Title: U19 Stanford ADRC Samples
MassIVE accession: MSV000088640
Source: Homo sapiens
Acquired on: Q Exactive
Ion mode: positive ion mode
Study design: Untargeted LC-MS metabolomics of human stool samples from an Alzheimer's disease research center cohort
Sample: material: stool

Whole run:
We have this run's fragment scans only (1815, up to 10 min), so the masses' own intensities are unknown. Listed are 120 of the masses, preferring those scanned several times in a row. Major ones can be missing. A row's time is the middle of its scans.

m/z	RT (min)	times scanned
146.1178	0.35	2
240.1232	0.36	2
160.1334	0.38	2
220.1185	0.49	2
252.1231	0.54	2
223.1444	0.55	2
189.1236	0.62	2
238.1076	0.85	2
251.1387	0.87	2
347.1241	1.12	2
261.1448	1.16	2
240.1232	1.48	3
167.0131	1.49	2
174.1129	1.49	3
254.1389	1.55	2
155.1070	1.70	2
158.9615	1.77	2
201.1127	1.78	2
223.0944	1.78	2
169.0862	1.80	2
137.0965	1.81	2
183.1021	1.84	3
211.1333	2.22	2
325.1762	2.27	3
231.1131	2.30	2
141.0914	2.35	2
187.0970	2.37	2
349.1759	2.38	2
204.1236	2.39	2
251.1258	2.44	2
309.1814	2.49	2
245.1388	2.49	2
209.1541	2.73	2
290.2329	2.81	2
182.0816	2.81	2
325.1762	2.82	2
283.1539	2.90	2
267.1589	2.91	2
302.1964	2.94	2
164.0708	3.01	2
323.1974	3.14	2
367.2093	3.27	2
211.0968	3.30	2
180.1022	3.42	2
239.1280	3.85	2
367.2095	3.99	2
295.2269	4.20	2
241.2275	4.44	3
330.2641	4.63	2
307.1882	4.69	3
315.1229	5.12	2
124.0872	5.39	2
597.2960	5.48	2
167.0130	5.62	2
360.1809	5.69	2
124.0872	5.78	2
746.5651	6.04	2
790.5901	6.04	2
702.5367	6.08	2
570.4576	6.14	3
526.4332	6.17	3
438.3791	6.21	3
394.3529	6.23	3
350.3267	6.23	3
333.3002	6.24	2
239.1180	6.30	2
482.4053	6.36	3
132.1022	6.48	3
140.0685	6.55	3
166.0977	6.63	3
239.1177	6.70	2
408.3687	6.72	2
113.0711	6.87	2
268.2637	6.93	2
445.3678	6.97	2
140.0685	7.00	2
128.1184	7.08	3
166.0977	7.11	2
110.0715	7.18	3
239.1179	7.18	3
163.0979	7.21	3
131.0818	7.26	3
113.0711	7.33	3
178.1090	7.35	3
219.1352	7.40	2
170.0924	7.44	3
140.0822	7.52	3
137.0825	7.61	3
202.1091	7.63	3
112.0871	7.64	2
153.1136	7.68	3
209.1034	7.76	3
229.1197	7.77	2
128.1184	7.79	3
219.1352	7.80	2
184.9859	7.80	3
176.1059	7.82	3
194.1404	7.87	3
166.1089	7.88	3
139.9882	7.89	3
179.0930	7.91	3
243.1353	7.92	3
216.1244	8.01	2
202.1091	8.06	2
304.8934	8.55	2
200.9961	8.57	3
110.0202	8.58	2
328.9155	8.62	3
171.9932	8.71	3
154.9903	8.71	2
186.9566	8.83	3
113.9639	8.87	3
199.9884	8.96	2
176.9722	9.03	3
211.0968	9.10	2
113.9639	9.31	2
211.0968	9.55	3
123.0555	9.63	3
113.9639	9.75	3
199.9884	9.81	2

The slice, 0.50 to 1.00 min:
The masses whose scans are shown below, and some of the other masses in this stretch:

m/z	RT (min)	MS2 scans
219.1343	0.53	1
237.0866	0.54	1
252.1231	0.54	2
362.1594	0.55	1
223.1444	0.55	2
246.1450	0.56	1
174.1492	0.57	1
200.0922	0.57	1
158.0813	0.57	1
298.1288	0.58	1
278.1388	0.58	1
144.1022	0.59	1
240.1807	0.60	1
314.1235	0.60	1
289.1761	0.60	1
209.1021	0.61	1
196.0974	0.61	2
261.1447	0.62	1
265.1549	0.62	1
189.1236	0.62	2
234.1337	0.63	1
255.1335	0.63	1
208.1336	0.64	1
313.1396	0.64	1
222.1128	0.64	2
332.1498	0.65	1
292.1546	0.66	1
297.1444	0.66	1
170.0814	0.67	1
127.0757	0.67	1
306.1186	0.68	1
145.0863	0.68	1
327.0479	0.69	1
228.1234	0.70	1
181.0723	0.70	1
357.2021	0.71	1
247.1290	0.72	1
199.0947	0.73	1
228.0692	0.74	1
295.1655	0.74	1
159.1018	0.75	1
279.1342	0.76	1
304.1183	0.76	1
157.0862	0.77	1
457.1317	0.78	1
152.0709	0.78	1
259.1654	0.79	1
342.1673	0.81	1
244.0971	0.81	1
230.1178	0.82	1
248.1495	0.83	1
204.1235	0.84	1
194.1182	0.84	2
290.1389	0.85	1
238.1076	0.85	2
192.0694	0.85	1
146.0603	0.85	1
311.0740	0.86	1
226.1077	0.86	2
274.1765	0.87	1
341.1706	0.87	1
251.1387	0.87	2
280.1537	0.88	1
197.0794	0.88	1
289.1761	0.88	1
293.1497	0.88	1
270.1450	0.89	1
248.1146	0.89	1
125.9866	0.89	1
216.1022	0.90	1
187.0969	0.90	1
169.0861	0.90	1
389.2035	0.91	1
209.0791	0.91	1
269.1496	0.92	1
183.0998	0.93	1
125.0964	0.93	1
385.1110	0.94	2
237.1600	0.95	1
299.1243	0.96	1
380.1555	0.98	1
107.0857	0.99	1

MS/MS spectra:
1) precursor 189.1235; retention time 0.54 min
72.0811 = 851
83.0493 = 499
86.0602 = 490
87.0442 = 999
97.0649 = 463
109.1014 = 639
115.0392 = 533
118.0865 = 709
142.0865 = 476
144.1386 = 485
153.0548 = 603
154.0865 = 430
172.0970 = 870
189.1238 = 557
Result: Composition C8H17N2O3+; not identified further. Estimated probability 1.00.
Fragment ions:
  72.0811 C4H10N+
  83.0493 C5H7O+
  86.0602 C4H8NO+
  87.0442 C4H7O2+
  97.0649 C6H9O+
  115.0392 C5H7O3+
  118.0865 C5H12NO2+
  142.0865 C7H12NO2+
  154.0865 C8H12NO2+
  172.0970 C8H14NO3+
  189.1238 C8H17N2O3+ (precursor)

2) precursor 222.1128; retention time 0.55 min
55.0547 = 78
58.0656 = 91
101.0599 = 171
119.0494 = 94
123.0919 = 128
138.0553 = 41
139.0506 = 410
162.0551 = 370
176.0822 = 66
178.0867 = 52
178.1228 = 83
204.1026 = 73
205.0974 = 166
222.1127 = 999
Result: Tentative composition C12H16NO3+. Estimated probability 0.79.
Fragment ions:
  55.0547 C4H7+
  58.0656 C3H8N+
  101.0599 C5H9O2+
  119.0494 C8H7O+
  138.0553 C7H8NO2+
  162.0551 C9H8NO2+
  178.0867 C10H12NO2+
  178.1228 C11H16NO+
  204.1026 C12H14NO2+
  222.1127 C12H16NO3+ (precursor)

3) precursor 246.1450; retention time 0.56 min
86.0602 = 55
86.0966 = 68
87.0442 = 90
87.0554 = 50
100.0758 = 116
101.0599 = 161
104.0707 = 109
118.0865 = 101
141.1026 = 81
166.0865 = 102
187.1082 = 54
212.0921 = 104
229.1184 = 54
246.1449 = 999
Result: Likely formula C10H19N3O4 ([M+H]+, ion C10H20N3O4+). Estimated probability 1.00.
Structure candidates for C10H19N3O4 [M+H]+, most likely first:
  0.06 Asparaginyl-Isoleucine, CCC(C)C(NC(=O)C(N)CC(N)=O)C(=O)O
  0.05 Asn-Leu, CC(C)CC(NC(=O)C(N)CC(N)=O)C(=O)O
  0.89 none of these
Fragment ions:
  86.0602 C4H8NO+
  86.0966 C5H12N+
  87.0442 C4H7O2+
  87.0554 C3H7N2O+
  100.0758 C5H10NO+
  101.0599 C5H9O2+
  104.0707 C4H10NO2+
  118.0865 C5H12NO2+
  141.1026 C7H13N2O+
  166.0865 C9H12NO2+
  187.1082 C8H15N2O3+
  229.1184 C10H17N2O4+
  246.1449 C10H20N3O4+ (precursor)

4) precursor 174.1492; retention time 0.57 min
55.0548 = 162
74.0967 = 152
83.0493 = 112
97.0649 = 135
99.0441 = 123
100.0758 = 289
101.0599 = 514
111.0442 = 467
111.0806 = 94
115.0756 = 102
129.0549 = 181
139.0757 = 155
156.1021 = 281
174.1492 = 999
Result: Likely formula C9H19NO2 ([M+H]+, ion C9H20NO2+). Estimated probability 0.93.
Fragment ions:
  55.0548 C4H7+
  74.0967 C4H12N+
  83.0493 C5H7O+
  97.0649 C6H9O+
  100.0758 C5H10NO+
  101.0599 C5H9O2+
  111.0806 C7H11O+
  115.0756 C6H11O2+
  174.1492 C9H20NO2+ (precursor)

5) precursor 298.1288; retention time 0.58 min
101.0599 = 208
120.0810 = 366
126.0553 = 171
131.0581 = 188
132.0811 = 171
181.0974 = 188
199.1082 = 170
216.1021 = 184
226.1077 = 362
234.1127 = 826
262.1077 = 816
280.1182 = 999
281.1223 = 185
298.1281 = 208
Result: Likely formula C14H19NO6 ([M+H]+, ion C14H20NO6+). Estimated probability 0.94.
Structure candidates for C14H19NO6 [M+H]+, most likely first:
  0.24 O=C(O)C(Cc1ccccc1)NCC1(O)OCC(O)C1O
  0.19 O=C(O)C(Cc1ccccc1)NCC(=O)C(O)C(O)CO
  0.57 none of these
Fragment ions:
  101.0599 C5H9O2+
  120.0810 C8H10N+
  126.0553 C6H8NO2+
  132.0811 C9H10N+
  216.1021 C13H14NO2+
  226.1077 C11H16NO4+
  234.1127 C13H16NO3+
  262.1077 C14H16NO4+
  280.1182 C14H18NO5+
  298.1281 C14H20NO6+ (precursor)

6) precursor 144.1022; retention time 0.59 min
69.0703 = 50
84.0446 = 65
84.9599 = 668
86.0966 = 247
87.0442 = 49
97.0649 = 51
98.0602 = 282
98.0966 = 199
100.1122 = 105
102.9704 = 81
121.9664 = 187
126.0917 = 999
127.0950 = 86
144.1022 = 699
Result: Composition C7H14NO2+; not identified further. Estimated probability 0.97.
Fragment ions:
  69.0703 C5H9+
  84.0446 C4H6NO+
  86.0966 C5H12N+
  87.0442 C4H7O2+
  97.0649 C6H9O+
  98.0602 C5H8NO+
  98.0966 C6H12N+
  100.1122 C6H14N+
  126.0917 C7H12NO+
  144.1022 C7H14NO2+ (precursor)

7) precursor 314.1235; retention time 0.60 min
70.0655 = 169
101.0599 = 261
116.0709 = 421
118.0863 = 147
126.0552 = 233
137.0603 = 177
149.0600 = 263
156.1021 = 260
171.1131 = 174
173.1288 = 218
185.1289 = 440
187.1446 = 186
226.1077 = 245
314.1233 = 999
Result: Composition C14H20NO7+; not identified further. This scan alone may not settle the call. Estimated probability 0.94.
Fragment ions:
  70.0655 C4H8N+
  101.0599 C5H9O2+
  116.0709 C5H10NO2+
  118.0863 C5H12NO2+
  126.0552 C6H8NO2+
  137.0603 C8H9O2+
  149.0600 C9H9O2+
  156.1021 C8H14NO2+
  226.1077 C11H16NO4+
  314.1233 C14H20NO7+ (precursor)

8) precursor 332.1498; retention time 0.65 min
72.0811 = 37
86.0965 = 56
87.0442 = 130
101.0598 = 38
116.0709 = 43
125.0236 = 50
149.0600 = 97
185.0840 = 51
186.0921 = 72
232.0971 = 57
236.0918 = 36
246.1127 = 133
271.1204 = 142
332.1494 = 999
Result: Tentative composition C18H22NO5+. Estimated probability 0.81.
Fragment ions:
  72.0811 C4H10N+
  86.0965 C5H12N+
  87.0442 C4H7O2+
  101.0598 C5H9O2+
  116.0709 C5H10NO2+
  125.0236 C6H5O3+
  149.0600 C9H9O2+
  185.0840 C12H11NO+•
  186.0921 C12H12NO+
  232.0971 C13H14NO3+
  236.0918 C12H14NO4+
  246.1127 C14H16NO3+
  271.1204 C16H17NO3+•
  332.1494 C18H22NO5+ (precursor)

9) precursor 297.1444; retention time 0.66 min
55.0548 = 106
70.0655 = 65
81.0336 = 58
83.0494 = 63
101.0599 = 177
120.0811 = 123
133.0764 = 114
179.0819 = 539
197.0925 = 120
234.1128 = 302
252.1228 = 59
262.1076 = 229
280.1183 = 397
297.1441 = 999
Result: The ion is best explained as C14H21N2O5+.
Fragment ions:
  55.0548 C4H7+
  70.0655 C4H8N+
  81.0336 C5H5O+
  83.0494 C5H7O+
  101.0599 C5H9O2+
  120.0811 C8H10N+
  133.0764 C8H9N2+
  179.0819 C9H11N2O2+
  197.0925 C9H13N2O3+
  234.1128 C13H16NO3+
  252.1228 C13H18NO4+
  262.1076 C14H16NO4+
  280.1183 C14H18NO5+
  297.1441 C14H21N2O5+ (precursor)

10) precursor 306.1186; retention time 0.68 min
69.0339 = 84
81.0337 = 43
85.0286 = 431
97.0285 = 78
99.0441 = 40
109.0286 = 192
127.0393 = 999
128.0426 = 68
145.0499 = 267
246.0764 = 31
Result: Composition C12H20NO8+; not identified further. Estimated probability 1.00. Likely class: Organooxygen compounds.
Fragment ions:
  69.0339 C4H5O+
  81.0337 C5H5O+
  85.0286 C4H5O2+
  97.0285 C5H5O2+
  109.0286 C6H5O2+
  127.0393 C6H7O3+
  145.0499 C6H9O4+

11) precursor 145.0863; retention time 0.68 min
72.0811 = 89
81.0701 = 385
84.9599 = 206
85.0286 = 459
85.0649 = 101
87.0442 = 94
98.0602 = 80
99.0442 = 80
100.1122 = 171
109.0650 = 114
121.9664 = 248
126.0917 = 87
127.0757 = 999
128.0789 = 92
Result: Likely formula C7H12O3 ([M+H]+, ion C7H13O3+). Estimated probability 0.94.
Structure candidates for C7H12O3 [M+H]+, most likely first:
  0.06 3-(oxolan-2-yl)propanoic acid, O=C(O)CCC1CCCO1
  0.04 5-(2-hydroxypropyl)oxolan-2-one, CC(O)CC1CCC(=O)O1
  0.90 none of these
Fragment ions:
  81.0701 C6H9+
  85.0286 C4H5O2+
  85.0649 C5H9O+
  87.0442 C4H7O2+
  99.0442 C5H7O2+
  109.0650 C7H9O+
  127.0757 C7H11O2+

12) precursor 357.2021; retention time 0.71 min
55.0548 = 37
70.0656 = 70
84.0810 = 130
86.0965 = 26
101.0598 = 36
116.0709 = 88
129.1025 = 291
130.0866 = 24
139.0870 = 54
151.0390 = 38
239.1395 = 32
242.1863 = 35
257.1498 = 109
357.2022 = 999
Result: C17H29N2O6+ fits the precursor's mass; [M+H]+ of C17H28N2O6. Structure not assigned.
Fragment ions:
  55.0548 C4H7+
  70.0656 C4H8N+
  84.0810 C5H10N+
  86.0965 C5H12N+
  101.0598 C5H9O2+
  116.0709 C5H10NO2+
  129.1025 C6H13N2O+
  130.0866 C6H12NO2+
  139.0870 C7H11N2O+
  151.0390 C8H7O3+
  239.1395 C12H19N2O3+
  257.1498 C12H21N2O4+
  357.2022 C17H29N2O6+ (precursor)

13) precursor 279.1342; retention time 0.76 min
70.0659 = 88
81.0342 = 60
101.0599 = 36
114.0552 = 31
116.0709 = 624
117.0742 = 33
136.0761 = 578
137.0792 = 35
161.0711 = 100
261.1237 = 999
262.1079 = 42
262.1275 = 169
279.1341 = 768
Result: Likely formula C14H18N2O4 ([M+H]+, ion C14H19N2O4+). Estimated probability 0.99. Likely class: Carboxylic acids and derivatives.
Fragment ions:
  70.0659 C4H8N+
  81.0342 C5H5O+
  116.0709 C5H10NO2+
  136.0761 C8H10NO+
  161.0711 C9H9N2O+
  261.1237 C14H17N2O3+
  262.1079 C14H16NO4+
  279.1341 C14H19N2O4+ (precursor)

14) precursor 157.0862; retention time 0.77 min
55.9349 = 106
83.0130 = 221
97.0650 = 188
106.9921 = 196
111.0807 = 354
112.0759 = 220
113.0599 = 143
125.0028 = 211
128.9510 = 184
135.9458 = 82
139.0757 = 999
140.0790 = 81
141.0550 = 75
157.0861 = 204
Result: Likely formula C8H12O3 ([M+H]+, ion C8H13O3+). Estimated probability 0.93.
Fragment ions:
  83.0130 C4H3O2+
  97.0650 C6H9O+
  111.0807 C7H11O+
  113.0599 C6H9O2+
  139.0757 C8H11O2+
  141.0550 C7H9O3+
  157.0861 C8H13O3+ (precursor)

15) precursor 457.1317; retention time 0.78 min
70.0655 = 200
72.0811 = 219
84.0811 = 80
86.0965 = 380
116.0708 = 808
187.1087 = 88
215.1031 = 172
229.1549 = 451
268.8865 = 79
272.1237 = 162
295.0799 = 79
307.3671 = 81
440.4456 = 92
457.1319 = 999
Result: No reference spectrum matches. No confident formula. By mass alone: 116.0708 C5H10NO2+, 86.0965 C5H12N+, 84.0811 C5H10N+, 72.0811 C4H10N+, 70.0655 C4H8N+. Often a marker: 86.0965 (leucine or isoleucine immonium), 70.0655 (proline immonium); isomers are possible.

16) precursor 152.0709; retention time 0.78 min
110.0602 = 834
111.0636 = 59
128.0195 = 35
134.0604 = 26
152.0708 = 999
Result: Composition C8H10NO2+; not identified further. Estimated probability 1.00.
Fragment ions:
  110.0602 C6H8NO+
  152.0708 C8H10NO2+ (precursor)

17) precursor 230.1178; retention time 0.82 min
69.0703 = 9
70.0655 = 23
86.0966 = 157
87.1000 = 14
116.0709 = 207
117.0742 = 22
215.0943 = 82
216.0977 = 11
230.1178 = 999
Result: Likely formula C14H15NO2 ([M+H]+, ion C14H16NO2+). Estimated probability 0.94.
Structure candidates for C14H15NO2 [M+H]+, most likely first:
  0.11 5-methoxy-2,3,4,10-tetrahydro-1H-acridin-9-one, COc1cccc2c(=O)c3c([nH]c12)CCCC3
  0.06 6-methoxy-2,4-dimethyl-2,3-dihydrofuro[3,2-c]quinoline, COc1cccc2c3c(c(C)nc12)CC(C)O3
  0.83 none of these
Fragment ions:
  69.0703 C5H9+
  70.0655 C4H8N+
  116.0709 C5H10NO2+
  215.0943 C13H13NO2+•
  230.1178 C14H16NO2+ (precursor)

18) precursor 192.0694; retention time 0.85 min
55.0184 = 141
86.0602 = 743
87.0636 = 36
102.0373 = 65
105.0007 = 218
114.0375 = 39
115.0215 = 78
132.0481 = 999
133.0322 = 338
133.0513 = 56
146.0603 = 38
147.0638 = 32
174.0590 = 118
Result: Composition C7H14NO3S+; not identified further. Estimated probability 0.99.
Fragment ions:
  55.0184 C3H3O+
  86.0602 C4H8NO+
  102.0373 C4H8NS+
  105.0007 C3H5O2S+
  115.0215 C5H7OS+
  132.0481 C5H10NOS+
  133.0322 C5H9O2S+
  174.0590 C7H12NO2S+

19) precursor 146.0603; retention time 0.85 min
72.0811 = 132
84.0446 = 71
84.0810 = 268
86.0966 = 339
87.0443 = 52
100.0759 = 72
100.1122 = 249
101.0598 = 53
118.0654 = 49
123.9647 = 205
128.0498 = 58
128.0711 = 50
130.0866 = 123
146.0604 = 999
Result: Composition C9H8NO+; not identified further. This scan alone may not settle the call. Some main peaks are unassigned, so the spectrum may be mixed.

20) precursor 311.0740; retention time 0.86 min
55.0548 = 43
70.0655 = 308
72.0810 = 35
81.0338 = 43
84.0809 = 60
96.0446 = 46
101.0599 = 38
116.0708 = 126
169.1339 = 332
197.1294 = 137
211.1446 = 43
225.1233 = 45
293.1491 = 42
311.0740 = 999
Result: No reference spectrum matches. No confident formula. By mass alone: 116.0708 C5H10NO2+, 101.0599 C5H9O2+, 96.0446 C5H6NO+, 84.0809 C5H10N+, 81.0338 C5H5O+, 72.0810 C4H10N+, 70.0655 C4H8N+, 55.0548 C4H7+. Often a marker: 84.0809 (lysine or pipecolate immonium), 70.0655 (proline immonium); isomers are possible.

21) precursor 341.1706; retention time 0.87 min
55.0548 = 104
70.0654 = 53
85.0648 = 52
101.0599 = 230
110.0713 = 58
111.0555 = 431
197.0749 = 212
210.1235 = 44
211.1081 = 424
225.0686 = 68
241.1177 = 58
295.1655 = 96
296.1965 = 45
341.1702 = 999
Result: Tentatively Miridesap, O=C(O)C1CCCN1C(=O)CCCCC(=O)N1CCCC1C(=O)O (C16H24N2O6, [M+H]+). This scan alone may not settle the call. Estimated probability 0.51.
Structure candidates for C16H24N2O6 [M+H]+, most likely first:
  0.51 Miridesap, O=C(O)C1CCCN1C(=O)CCCCC(=O)N1CCCC1C(=O)O
  0.49 none of these
Fragment ions:
  55.0548 C4H7+
  70.0654 C4H8N+
  85.0648 C5H9O+
  101.0599 C5H9O2+
  111.0555 C5H7N2O+
  211.1081 C10H15N2O3+
  241.1177 C11H17N2O4+
  295.1655 C15H23N2O4+
  341.1702 C16H25N2O6+ (precursor)

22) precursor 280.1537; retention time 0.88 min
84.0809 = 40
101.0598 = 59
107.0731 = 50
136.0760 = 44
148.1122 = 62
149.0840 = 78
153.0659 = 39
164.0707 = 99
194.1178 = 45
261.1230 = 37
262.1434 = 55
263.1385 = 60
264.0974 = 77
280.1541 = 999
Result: Tentative composition C15H22NO4+. Estimated probability 0.79.
Fragment ions:
  84.0809 C5H10N+
  101.0598 C5H9O2+
  107.0731 C7H9N+•
  136.0760 C8H10NO+
  148.1122 C10H14N+
  149.0840 C9H11NO+•
  164.0707 C9H10NO2+
  194.1178 C11H16NO2+
  262.1434 C15H20NO3+
  280.1541 C15H22NO4+ (precursor)

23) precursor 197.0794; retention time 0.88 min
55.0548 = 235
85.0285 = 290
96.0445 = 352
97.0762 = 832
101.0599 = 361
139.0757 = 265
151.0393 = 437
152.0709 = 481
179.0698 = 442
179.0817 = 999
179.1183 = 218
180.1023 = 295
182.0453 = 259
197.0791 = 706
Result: Tentative composition C8H14NaO4+.

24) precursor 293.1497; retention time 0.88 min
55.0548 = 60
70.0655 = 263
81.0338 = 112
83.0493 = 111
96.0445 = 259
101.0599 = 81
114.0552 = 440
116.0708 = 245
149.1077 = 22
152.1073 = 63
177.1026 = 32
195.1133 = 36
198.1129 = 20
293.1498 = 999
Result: Tentative composition C15H21N2O4+. This spectrum alone may not be enough to confirm it. Estimated probability 0.54.
Fragment ions:
  55.0548 C4H7+
  70.0655 C4H8N+
  81.0338 C5H5O+
  83.0493 C5H7O+
  96.0445 C5H6NO+
  101.0599 C5H9O2+
  114.0552 C5H8NO2+
  116.0708 C5H10NO2+
  149.1077 C9H13N2+
  152.1073 C9H14NO+
  177.1026 C10H13N2O+
  195.1133 C10H15N2O2+
  198.1129 C10H16NO3+
  293.1498 C15H21N2O4+ (precursor)

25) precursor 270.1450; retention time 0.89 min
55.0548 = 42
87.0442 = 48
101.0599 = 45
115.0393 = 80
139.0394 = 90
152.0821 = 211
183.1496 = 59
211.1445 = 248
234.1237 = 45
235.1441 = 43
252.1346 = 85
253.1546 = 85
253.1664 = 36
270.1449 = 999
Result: Tentative composition C12H20N3O4+. Estimated probability 0.82.
Fragment ions:
  55.0548 C4H7+
  87.0442 C4H7O2+
  101.0599 C5H9O2+
  115.0393 C5H7O3+
  139.0394 C7H7O3+
  152.0821 C7H10N3O+
  183.1496 C10H19N2O+
  211.1445 C11H19N2O2+
  234.1237 C12H16N3O2+
  252.1346 C12H18N3O3+
  270.1449 C12H20N3O4+ (precursor)

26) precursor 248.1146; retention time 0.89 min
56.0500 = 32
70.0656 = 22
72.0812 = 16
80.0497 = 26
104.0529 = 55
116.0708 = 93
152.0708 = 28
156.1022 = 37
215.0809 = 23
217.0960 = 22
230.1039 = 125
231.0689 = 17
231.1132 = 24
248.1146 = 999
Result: Tentative composition C11H14N5O2+. Estimated probability 0.54.
Fragment ions:
  56.0500 C3H6N+
  70.0656 C4H8N+
  72.0812 C4H10N+
  80.0497 C5H6N+
  116.0708 C5H10NO2+
  152.0708 C8H10NO2+
  215.0809 C10H9N5O+•
  217.0960 C10H11N5O+•
  230.1039 C11H12N5O+
  248.1146 C11H14N5O2+ (precursor)

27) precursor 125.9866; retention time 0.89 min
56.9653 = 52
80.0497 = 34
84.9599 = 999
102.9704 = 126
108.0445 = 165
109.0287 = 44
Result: Reads as calcium adduct ion (CaC3H4NO2+). Estimated probability 0.65.

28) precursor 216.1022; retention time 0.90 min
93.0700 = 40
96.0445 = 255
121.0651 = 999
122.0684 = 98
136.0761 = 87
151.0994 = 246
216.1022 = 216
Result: Tentative composition C13H14NO2+. Estimated probability 0.80.
Fragment ions:
  96.0445 C5H6NO+
  121.0651 C8H9O+
  136.0761 C8H10NO+
  216.1022 C13H14NO2+ (precursor)

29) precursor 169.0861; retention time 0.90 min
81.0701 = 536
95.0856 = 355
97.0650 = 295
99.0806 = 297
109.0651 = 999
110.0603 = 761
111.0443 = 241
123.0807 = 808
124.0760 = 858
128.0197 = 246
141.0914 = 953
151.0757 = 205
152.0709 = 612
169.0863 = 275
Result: Likely formula C9H12O3 ([M+H]+, ion C9H13O3+). Estimated probability 0.87.
Fragment ions:
  81.0701 C6H9+
  95.0856 C7H11+
  97.0650 C6H9O+
  99.0806 C6H11O+
  109.0651 C7H9O+
  111.0443 C6H7O2+
  123.0807 C8H11O+
  141.0914 C8H13O2+
  151.0757 C9H11O2+
  169.0863 C9H13O3+ (precursor)

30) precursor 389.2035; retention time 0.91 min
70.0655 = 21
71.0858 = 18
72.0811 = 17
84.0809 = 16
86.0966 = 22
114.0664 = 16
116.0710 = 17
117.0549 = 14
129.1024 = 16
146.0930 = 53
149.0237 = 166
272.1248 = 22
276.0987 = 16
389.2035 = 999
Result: Tentative composition C16H29N4O7+. Estimated probability 0.70.
Fragment ions:
  70.0655 C4H8N+
  71.0858 C5H11+
  72.0811 C4H10N+
  84.0809 C5H10N+
  86.0966 C5H12N+
  114.0664 C4H8N3O+
  116.0710 C5H10NO2+
  117.0549 C5H9O3+
  129.1024 C6H13N2O+
  146.0930 C5H12N3O2+
  149.0237 C8H5O3+
  272.1248 C11H18N3O5+
  276.0987 C13H14N3O4+
  389.2035 C16H29N4O7+ (precursor)

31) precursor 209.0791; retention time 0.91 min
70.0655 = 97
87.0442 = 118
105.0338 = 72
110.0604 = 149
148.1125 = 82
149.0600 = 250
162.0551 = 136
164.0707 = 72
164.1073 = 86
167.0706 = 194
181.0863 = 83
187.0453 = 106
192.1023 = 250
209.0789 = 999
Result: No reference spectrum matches. No confident formula. By mass alone: 87.0442 C4H7O2+, 70.0655 C4H8N+. Often a marker: 70.0655 (proline immonium); isomers are possible.

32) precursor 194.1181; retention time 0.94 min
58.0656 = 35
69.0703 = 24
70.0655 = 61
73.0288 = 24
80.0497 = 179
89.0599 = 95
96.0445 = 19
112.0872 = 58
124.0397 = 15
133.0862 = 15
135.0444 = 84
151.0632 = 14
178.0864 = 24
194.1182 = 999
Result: Tentative composition C11H16NO2+. Estimated probability 0.56.
Structure candidates for C11H16NO2 [M]+, most likely first:
  0.10 6-pyridin-1-ium-1-ylhexanoic acid, O=C(O)CCCCC[n+]1ccccc1
  0.90 none of these
Fragment ions:
  58.0656 C3H8N+
  69.0703 C5H9+
  70.0655 C4H8N+
  73.0288 C3H5O2+
  80.0497 C5H6N+
  96.0445 C5H6NO+
  124.0397 C6H6NO2+
  135.0444 C8H7O2+
  178.0864 C10H12NO2+
  194.1182 C11H16NO2+ (precursor)

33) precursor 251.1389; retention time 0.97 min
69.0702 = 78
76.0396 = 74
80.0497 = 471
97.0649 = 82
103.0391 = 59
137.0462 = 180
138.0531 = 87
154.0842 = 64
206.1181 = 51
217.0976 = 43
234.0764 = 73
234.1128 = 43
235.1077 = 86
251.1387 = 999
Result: Composition C13H19N2O3+; not identified further. This scan alone may not settle the call. Estimated probability 0.97.
Structure candidates for C13H19N2O3 [M]+, most likely first:
  0.15 O=C(O)CNC(=O)CCCCC[n+]1ccccc1 (in silico)
  0.85 none of these
Fragment ions:
  69.0702 C5H9+
  76.0396 C2H6NO2+
  80.0497 C5H6N+
  97.0649 C6H9O+
  103.0391 C4H7O3+
  206.1181 C12H16NO2+
  217.0976 C12H13N2O2+
  234.1128 C13H16NO3+
  235.1077 C12H15N2O3+
  251.1387 C13H19N2O3+ (precursor)

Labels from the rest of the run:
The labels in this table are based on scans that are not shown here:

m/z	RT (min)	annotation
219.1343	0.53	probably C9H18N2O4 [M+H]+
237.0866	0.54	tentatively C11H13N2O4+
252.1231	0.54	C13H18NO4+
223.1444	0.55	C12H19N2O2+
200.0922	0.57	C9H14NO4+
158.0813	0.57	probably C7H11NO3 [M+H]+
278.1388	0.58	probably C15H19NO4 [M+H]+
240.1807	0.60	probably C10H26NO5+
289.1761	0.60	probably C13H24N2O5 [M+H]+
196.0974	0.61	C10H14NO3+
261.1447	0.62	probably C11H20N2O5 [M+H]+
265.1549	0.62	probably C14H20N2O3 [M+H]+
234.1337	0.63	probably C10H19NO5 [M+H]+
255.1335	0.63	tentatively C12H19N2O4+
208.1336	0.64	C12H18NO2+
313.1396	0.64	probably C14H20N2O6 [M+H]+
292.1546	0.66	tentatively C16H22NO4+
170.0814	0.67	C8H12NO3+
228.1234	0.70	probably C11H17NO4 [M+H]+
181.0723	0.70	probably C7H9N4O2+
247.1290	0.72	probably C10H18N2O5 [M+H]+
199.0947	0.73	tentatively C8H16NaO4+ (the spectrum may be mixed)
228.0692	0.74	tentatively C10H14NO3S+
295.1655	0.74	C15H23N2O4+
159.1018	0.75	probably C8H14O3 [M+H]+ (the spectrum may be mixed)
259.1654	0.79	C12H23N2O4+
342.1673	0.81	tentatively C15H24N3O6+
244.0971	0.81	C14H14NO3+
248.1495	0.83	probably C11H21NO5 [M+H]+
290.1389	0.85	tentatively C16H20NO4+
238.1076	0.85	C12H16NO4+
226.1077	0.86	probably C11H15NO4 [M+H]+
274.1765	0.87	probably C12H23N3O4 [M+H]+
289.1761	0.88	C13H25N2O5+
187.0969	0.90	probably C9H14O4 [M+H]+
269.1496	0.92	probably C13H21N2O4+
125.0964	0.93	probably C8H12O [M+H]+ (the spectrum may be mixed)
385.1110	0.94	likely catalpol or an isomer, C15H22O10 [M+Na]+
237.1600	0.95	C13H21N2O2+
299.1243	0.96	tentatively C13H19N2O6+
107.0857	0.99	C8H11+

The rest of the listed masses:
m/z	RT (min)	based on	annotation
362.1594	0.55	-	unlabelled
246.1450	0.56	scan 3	probably C10H19N3O4 [M+H]+
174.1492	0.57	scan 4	probably C9H19NO2 [M+H]+
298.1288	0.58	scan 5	probably C14H19NO6 [M+H]+
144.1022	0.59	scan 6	C7H14NO2+
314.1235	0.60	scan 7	probably C14H20NO7+
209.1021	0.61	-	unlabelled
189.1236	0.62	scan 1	C8H17N2O3+
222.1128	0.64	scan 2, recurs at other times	tentatively C12H16NO3+ (perhaps background, or a peak's tail)
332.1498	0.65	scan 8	tentatively C18H22NO5+
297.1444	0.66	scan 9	C14H21N2O5+
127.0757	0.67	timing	probably [M+H-H2O]+ of the molecule that gives 145.0863 (C7H12O3)
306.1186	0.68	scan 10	C12H20NO8+
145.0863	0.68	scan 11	probably C7H12O3 [M+H]+
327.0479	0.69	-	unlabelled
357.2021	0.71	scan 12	probably C17H28N2O6 [M+H]+
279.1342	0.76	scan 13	probably C14H18N2O4 [M+H]+
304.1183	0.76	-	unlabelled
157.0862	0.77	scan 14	probably C8H12O3 [M+H]+
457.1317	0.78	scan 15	unlabelled
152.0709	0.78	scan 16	C8H10NO2+
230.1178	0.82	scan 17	probably C14H15NO2 [M+H]+
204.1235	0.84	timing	probably [M+NH4]+ of the molecule that gives 187.0969 (C9H14O4)
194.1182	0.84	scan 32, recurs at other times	tentatively C11H16NO2+ (perhaps background, or a peak's tail)
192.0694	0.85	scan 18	C7H14NO3S+
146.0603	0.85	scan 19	probably C9H8NO+ (the spectrum may be mixed)
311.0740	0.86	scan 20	unlabelled
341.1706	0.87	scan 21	tentatively Miridesap, C16H24N2O6 [M+H]+
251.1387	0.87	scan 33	probably C13H19N2O3+
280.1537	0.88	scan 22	tentatively C15H22NO4+
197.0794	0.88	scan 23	tentatively C8H14NaO4+
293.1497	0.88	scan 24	tentatively C15H21N2O4+
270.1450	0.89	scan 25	tentatively C12H20N3O4+
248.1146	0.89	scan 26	tentatively C11H14N5O2+
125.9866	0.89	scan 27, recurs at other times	probably a calcium adduct ion (perhaps background, or a peak's tail)
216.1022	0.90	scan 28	tentatively C13H14NO2+
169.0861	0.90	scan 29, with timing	probably [M+H-H2O]+ of the molecule that gives 187.0969 (C9H14O4)
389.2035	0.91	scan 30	tentatively C16H29N4O7+
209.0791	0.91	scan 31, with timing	probably [M+Na]+ of the molecule that gives 187.0969 (C9H14O4)
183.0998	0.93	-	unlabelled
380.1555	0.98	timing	probably [M+NH4]+ of the molecule that gives 385.1110 (likely catalpol or an isomer)

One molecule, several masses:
- At 0.68 min, 2 masses probably come from one molecule, C7H12O3: 145.0863 [M+H]+ and 127.0757 [M+H-H2O]+.
- At 0.90 min, 4 masses probably come from one molecule, C9H14O4: 187.0969 [M+H]+, 209.0791 [M+Na]+, 204.1235 [M+NH4]+ and 169.0861 [M+H-H2O]+.
- At 0.94 min, 2 masses probably come from one molecule, likely catalpol or an isomer (C15H22O10): 385.1110 [M+Na]+ and 380.1555 [M+NH4]+.